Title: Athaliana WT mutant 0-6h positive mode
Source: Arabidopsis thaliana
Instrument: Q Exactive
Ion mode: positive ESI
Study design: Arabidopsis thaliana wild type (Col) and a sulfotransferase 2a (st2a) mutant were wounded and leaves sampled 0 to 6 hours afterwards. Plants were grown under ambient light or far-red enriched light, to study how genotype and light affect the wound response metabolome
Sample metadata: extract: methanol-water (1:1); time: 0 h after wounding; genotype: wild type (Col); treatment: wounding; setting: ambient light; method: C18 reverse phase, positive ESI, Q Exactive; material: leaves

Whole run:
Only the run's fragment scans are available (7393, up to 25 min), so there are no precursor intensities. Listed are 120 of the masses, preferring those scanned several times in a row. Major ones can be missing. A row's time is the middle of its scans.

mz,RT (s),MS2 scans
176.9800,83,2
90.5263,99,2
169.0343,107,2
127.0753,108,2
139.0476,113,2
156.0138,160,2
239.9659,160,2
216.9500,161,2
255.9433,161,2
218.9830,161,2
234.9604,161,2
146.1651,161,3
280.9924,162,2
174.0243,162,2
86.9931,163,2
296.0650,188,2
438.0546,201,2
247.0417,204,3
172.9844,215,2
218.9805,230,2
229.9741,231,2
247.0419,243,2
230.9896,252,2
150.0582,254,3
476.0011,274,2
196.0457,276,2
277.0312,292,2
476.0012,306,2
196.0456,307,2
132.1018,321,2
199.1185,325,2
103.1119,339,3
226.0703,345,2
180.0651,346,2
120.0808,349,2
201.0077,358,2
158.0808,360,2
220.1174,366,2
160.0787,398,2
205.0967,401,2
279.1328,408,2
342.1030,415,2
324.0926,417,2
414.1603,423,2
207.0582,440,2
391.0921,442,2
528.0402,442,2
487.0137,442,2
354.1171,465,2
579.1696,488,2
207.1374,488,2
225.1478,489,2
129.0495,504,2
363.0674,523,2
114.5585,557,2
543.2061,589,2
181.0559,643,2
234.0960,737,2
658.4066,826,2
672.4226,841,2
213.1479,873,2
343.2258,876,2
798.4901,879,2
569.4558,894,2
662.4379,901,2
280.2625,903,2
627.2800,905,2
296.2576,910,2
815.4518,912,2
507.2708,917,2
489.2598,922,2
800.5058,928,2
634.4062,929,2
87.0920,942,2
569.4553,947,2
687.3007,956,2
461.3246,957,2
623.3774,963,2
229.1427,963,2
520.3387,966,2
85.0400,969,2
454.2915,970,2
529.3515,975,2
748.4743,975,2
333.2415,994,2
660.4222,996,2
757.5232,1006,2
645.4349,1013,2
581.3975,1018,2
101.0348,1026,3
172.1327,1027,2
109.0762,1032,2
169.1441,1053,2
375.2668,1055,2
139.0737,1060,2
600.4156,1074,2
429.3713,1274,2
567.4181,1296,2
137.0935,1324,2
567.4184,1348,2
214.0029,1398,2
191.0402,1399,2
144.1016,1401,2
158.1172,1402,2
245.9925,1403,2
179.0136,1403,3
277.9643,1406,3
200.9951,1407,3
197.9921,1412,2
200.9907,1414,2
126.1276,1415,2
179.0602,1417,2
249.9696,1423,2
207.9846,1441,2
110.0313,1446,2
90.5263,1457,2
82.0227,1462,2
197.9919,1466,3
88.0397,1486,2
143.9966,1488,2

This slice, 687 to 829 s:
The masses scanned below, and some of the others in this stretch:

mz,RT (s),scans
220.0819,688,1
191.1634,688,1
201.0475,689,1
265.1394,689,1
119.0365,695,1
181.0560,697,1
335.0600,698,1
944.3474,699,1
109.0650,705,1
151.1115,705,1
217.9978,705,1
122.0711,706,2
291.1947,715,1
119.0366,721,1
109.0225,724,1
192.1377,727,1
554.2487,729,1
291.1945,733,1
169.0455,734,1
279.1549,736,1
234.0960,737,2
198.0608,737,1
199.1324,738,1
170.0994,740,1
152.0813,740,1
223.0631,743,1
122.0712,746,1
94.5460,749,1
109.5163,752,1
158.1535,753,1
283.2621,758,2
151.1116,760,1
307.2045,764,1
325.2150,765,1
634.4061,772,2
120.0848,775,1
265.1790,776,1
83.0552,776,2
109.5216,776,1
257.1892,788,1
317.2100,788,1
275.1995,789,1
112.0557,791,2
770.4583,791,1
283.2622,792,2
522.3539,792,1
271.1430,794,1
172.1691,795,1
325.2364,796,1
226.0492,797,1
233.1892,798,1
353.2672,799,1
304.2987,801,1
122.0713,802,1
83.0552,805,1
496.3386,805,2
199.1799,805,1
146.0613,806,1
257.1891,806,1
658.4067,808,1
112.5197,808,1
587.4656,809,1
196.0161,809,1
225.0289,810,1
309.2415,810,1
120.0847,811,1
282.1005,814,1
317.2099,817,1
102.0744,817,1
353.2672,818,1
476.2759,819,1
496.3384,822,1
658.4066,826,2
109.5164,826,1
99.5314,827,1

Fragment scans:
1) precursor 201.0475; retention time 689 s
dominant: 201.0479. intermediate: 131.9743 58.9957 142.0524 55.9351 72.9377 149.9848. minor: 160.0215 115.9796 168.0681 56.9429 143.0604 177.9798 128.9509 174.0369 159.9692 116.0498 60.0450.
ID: Ion C11H9N2S+, likely [M+H]+ of C11H8N2S; structure open.

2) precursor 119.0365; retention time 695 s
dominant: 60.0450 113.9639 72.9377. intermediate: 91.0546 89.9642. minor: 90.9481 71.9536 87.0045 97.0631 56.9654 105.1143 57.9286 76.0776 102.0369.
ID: No confident match or formula.

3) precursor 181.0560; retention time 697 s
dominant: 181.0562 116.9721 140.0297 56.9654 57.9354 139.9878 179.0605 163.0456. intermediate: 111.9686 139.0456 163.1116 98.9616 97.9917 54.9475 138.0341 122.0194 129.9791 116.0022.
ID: Neutral losses: H2O to 163.0456, C2H2O to 139.0456.

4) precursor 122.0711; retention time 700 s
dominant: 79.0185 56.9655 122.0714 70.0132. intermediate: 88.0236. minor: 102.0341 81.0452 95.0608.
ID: Tentative composition C6H8N3+. This spectrum alone may not be enough to confirm it. Much of the strong signal is not assigned to this ion.

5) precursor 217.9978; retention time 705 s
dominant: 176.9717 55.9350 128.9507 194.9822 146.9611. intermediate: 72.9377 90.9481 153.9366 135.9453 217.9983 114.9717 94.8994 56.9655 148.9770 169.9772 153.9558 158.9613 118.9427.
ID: Likely inorganic or metal-containing ion. Confidence 0.80.

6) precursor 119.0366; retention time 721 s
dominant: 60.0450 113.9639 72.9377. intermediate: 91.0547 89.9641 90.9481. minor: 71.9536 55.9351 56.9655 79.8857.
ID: No confident match or formula.

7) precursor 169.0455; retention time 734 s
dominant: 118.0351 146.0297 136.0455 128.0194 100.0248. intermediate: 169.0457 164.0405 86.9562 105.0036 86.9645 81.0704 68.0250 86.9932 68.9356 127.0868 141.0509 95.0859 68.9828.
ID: Low-mass fragments fit 81.0704 C6H9+.

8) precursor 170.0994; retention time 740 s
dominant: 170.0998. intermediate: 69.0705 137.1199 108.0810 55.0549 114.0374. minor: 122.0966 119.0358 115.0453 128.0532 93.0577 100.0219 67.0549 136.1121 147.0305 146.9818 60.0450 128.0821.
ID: Ion C9H16NS+, likely [M+H]+ of C9H15NS; structure open. Confidence 0.82.
Fragment ions: 55.0549 = C4H7+; 67.0549 = C5H7+; 69.0705 = C5H9+; 93.0577 = C6H7N+•; 100.0219 = C4H6NS+; 108.0810 = C7H10N+; 114.0374 = C5H8NS+; 122.0966 = C8H12N+; 128.0532 = C6H10NS+; 136.1121 = C9H14N+; 170.0998 = C9H16NS+ (precursor)

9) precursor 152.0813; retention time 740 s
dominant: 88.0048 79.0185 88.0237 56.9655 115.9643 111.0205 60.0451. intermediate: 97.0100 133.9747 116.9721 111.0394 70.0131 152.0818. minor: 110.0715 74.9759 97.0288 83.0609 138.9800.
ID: Tentative composition C7H10N3O+. This spectrum alone may not be enough to confirm it. Much of the strong signal is not assigned to this ion.

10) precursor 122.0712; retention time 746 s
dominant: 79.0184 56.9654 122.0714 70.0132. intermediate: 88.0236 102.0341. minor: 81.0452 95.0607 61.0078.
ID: Tentative composition C6H8N3+. This spectrum alone may not be enough to confirm it. Much of the strong signal is not assigned to this ion.

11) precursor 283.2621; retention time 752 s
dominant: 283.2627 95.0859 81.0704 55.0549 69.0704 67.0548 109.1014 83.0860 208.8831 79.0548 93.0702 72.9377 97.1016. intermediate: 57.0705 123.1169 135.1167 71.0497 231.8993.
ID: [M+H]+ of C18H34O2. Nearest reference: FA 18:1; the fit is partial. Double-bond position and branching are not determined. Compound class: fatty acid.
Fragment ions: 55.0549 = C4H7+; 57.0705 = C4H9+; 67.0548 = C5H7+; 69.0704 = C5H9+; 79.0548 = C6H7+; 81.0704 = C6H9+; 83.0860 = C6H11+; 93.0702 = C7H9+; 95.0859 = C7H11+; 97.1016 = C7H13+; 109.1014 = C8H13+; 123.1169 = C9H15+; 135.1167 = C10H15+; 283.2627 = C18H35O2+ (precursor)

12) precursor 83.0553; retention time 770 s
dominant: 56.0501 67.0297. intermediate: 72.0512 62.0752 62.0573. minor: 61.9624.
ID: Unassigned.

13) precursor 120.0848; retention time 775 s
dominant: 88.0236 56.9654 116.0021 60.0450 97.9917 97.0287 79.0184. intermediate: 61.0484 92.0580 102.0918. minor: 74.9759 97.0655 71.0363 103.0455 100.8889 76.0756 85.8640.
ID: No annotation.

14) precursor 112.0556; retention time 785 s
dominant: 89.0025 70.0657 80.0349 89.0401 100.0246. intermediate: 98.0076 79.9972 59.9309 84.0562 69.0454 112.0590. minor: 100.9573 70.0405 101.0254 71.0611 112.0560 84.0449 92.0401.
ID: Unknown.

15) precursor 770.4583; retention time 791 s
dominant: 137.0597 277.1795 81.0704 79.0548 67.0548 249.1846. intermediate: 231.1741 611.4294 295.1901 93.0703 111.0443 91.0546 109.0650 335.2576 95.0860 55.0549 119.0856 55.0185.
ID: Low-mass fragments fit 119.0856 C9H11+, 111.0443 C6H7O2+, 109.0650 C7H9O+, 95.0860 C7H11+, 93.0703 C7H9+, 91.0546 C7H7+, 81.0704 C6H9+, 79.0548 C6H7+, 67.0548 C5H7+, 55.0549 C4H7+, 55.0185 C3H3O+.

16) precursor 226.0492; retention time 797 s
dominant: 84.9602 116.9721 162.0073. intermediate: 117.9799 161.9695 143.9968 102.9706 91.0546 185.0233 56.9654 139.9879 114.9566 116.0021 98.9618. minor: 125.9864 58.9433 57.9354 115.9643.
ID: Likely inorganic or metal-containing ion. Confidence 0.80.

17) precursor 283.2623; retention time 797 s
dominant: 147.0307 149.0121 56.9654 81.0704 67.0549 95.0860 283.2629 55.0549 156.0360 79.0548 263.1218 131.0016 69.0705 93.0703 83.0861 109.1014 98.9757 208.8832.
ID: Ion C18H35O2+, likely [M+H]+ of C18H34O2; structure open.

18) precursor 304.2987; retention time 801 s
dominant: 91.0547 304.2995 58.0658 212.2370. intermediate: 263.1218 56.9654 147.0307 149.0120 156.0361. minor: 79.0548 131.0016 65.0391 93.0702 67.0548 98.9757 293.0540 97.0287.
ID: [M]+ of C21H38N: Benzododecinium, CCCCCCCCCCCC[N+](C)(C)Cc1ccccc1, or an isomer much like it. Confidence 0.92. Likely class: Benzene and substituted derivatives.
Structure candidates for C21H38N [M]+, most likely first: Benzododecinium, CCCCCCCCCCCC[N+](C)(C)Cc1ccccc1 (46%); other (54%)
Fragment ions: 58.0658 = C3H8N+; 79.0548 = C6H7+; 91.0547 = C7H7+; 212.2370 = C14H30N+; 304.2995 = C21H38N+ (precursor)

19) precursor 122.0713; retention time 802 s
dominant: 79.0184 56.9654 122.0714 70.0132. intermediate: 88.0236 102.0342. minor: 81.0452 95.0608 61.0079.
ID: Tentative composition C6H8N3+. This spectrum alone may not be enough to confirm it. Much of the strong signal is not assigned to this ion.

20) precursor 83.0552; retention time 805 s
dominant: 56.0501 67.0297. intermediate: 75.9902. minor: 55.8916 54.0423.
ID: Unknown.

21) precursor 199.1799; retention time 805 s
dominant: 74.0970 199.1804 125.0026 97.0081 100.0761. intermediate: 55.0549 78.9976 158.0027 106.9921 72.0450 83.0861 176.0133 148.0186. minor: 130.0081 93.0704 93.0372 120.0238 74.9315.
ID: Ion C11H23N2O+, likely [M+H]+ of C11H22N2O; structure open. Confidence 0.76.
Structure candidates for C11H22N2O [M+H]+, most likely first: 3-cyclohexyl-1,1-diethylurea, CCN(CC)C(=O)NC1CCCCC1 (51%); other (49%)
Fragment ions: 55.0549 = C4H7+; 72.0450 = C3H6NO+; 74.0970 = C4H12N+; 83.0861 = C6H11+; 100.0761 = C5H10NO+; 199.1804 = C11H23N2O+ (precursor)

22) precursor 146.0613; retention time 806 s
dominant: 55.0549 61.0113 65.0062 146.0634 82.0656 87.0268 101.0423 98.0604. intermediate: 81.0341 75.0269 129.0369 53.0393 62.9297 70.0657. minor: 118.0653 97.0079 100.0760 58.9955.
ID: Ion C6H12NOS+, likely [M+H]+ of C6H11NOS; structure open. Confidence 0.85.
Fragment ions: 53.0393 = C4H5+; 55.0549 = C4H7+; 58.9955 = C2H3S+; 61.0113 = C2H5S+; 65.0062 = CH5OS+; 70.0657 = C4H8N+; 75.0269 = C3H7S+; 81.0341 = C5H5O+; 82.0656 = C5H8N+; 87.0268 = C4H7S+; 98.0604 = C5H8NO+; 100.0760 = C5H10NO+; 101.0423 = C5H9S+; 129.0369 = C6H9OS+; 146.0634 = C6H12NOS+ (precursor)

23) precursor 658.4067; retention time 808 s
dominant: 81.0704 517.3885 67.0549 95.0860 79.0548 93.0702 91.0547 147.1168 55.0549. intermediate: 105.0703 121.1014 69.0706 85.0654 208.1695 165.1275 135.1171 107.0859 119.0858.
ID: Tentative composition C34H61NO9P+. Confidence 0.55.
Fragment ions: 55.0549 = C4H7+; 67.0549 = C5H7+; 69.0706 = C5H9+; 79.0548 = C6H7+; 81.0704 = C6H9+; 85.0654 = C5H9O+; 91.0547 = C7H7+; 93.0702 = C7H9+; 95.0860 = C7H11+; 105.0703 = C8H9+; 107.0859 = C8H11+; 119.0858 = C9H11+; 121.1014 = C9H13+; 135.1171 = C10H15+; 147.1168 = C11H15+; 165.1275 = C11H17O+; 208.1695 = C13H22NO+; 517.3885 = C32H53O5+

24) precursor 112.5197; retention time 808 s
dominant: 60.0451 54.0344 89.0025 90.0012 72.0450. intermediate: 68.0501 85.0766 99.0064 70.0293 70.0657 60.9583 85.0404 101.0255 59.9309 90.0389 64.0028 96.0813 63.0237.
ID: No annotation.

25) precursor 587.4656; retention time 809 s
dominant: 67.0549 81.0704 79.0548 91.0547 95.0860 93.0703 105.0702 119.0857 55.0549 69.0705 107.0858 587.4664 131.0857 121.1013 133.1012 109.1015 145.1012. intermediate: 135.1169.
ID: Tentative composition C37H63O5+.
Fragment ions: 55.0549 = C4H7+; 67.0549 = C5H7+; 69.0705 = C5H9+; 79.0548 = C6H7+; 81.0704 = C6H9+; 91.0547 = C7H7+; 93.0703 = C7H9+; 95.0860 = C7H11+; 105.0702 = C8H9+; 107.0858 = C8H11+; 109.1015 = C8H13+; 119.0857 = C9H11+; 121.1013 = C9H13+; 131.0857 = C10H11+; 133.1012 = C10H13+; 135.1169 = C10H15+; 145.1012 = C11H13+; 587.4664 = C37H63O5+ (precursor)

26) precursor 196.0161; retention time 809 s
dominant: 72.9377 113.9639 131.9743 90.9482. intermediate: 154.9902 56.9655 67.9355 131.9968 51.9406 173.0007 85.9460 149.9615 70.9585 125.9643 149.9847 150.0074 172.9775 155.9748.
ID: Likely inorganic or metal-containing ion. Confidence 0.80.

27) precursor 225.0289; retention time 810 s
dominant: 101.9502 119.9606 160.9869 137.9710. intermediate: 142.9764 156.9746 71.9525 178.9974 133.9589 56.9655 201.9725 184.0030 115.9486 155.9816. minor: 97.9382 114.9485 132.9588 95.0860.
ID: Likely inorganic or metal-containing ion. Confidence 0.80.

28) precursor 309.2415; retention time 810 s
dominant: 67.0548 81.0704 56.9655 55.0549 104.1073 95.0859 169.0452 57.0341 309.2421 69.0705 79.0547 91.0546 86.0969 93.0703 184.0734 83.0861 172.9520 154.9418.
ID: Low-mass fragments fit 104.1073 C5H14NO+, 95.0859 C7H11+, 93.0703 C7H9+, 91.0546 C7H7+, 86.0969 C5H12N+, 83.0861 C6H11+, 81.0704 C6H9+, 79.0547 C6H7+, 69.0705 C5H9+, 67.0548 C5H7+, 57.0341 C3H5O+, 55.0549 C4H7+. Often a marker: 104.1073 (choline), 91.0546 (benzyl or tropylium); isomers are possible.

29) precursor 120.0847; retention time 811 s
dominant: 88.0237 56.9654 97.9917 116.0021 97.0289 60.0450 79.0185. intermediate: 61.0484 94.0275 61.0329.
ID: Unknown.

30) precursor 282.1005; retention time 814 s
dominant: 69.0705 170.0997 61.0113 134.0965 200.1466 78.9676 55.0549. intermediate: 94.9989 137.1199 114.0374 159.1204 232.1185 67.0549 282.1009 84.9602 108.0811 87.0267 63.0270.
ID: Low-mass fragments fit 134.0965 C9H12N+, 108.0811 C7H10N+, 69.0705 C5H9+, 67.0549 C5H7+, 55.0549 C4H7+.

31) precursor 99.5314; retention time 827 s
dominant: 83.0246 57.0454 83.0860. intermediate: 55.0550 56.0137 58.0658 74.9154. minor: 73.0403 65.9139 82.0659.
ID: No confident match or formula.

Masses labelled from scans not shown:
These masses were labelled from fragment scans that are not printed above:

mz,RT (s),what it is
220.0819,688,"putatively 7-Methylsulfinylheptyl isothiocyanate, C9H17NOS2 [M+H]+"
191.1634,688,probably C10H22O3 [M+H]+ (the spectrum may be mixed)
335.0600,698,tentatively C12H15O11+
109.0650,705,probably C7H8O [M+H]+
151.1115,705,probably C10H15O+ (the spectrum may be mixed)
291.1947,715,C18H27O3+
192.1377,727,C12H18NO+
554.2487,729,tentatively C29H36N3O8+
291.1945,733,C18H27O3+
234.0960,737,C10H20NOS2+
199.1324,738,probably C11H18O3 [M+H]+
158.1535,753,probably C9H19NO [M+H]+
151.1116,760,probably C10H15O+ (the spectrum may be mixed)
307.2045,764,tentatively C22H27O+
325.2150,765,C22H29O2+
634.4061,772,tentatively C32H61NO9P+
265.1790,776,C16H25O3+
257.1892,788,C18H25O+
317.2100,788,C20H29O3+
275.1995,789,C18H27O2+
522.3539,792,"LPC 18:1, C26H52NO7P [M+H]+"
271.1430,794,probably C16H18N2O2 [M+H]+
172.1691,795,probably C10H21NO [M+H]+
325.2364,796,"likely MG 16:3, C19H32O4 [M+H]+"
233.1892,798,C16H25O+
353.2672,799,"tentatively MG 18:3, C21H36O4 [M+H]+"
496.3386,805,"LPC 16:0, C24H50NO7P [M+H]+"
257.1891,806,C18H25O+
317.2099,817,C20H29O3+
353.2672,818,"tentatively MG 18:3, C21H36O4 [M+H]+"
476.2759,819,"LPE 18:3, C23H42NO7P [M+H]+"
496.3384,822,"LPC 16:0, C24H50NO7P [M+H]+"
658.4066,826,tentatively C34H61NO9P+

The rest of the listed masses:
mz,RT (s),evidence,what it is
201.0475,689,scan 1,probably C11H8N2S [M+H]+
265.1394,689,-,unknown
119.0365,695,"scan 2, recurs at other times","unknown (perhaps background, or a peak's tail)"
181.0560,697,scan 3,unknown
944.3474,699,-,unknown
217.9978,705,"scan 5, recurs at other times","probably an inorganic or metal-containing ion (perhaps background, or a peak's tail)"
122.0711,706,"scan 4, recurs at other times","tentatively C6H8N3+ (the spectrum may be mixed) (perhaps background, or a peak's tail)"
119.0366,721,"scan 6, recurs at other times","unknown (perhaps background, or a peak's tail)"
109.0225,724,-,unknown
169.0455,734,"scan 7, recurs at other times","unknown (perhaps background, or a peak's tail)"
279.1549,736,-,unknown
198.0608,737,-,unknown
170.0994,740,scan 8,probably C9H15NS [M+H]+
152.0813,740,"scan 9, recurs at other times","tentatively C7H10N3O+ (the spectrum may be mixed) (perhaps background, or a peak's tail)"
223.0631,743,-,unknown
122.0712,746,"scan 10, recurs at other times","tentatively C6H8N3+ (the spectrum may be mixed) (perhaps background, or a peak's tail)"
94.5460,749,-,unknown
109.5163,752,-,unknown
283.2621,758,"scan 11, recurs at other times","tentatively FA 18:1 or an isomer, C18H34O2 [M+H]+ (perhaps background, or a peak's tail)"
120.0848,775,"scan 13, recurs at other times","unknown (perhaps background, or a peak's tail)"
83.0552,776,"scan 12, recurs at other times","unknown (perhaps background, or a peak's tail)"
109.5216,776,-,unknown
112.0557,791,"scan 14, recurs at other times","unknown (perhaps background, or a peak's tail)"
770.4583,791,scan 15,unknown
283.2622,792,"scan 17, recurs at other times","probably C18H34O2 [M+H]+ (perhaps background, or a peak's tail)"
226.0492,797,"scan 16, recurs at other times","probably an inorganic or metal-containing ion (perhaps background, or a peak's tail)"
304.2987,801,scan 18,"Benzododecinium or an isomer, C21H38N [M]+, usually a lab contaminant"
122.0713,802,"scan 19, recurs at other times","tentatively C6H8N3+ (the spectrum may be mixed) (perhaps background, or a peak's tail)"
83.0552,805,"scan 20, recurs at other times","unknown (perhaps background, or a peak's tail)"
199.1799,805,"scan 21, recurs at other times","probably C11H22N2O [M+H]+ (perhaps background, or a peak's tail)"
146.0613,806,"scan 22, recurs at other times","probably C6H11NOS [M+H]+ (perhaps background, or a peak's tail)"
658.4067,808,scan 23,tentatively C34H61NO9P+
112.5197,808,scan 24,unknown
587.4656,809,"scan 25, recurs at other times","tentatively C37H63O5+ (perhaps background, or a peak's tail)"
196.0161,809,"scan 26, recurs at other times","probably an inorganic or metal-containing ion (perhaps background, or a peak's tail)"
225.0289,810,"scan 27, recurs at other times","probably an inorganic or metal-containing ion (perhaps background, or a peak's tail)"
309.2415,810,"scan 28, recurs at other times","unknown (perhaps background, or a peak's tail)"
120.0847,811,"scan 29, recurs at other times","unknown (perhaps background, or a peak's tail)"
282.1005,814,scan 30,unknown
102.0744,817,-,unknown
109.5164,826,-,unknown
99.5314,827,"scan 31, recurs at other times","unknown (perhaps background, or a peak's tail)"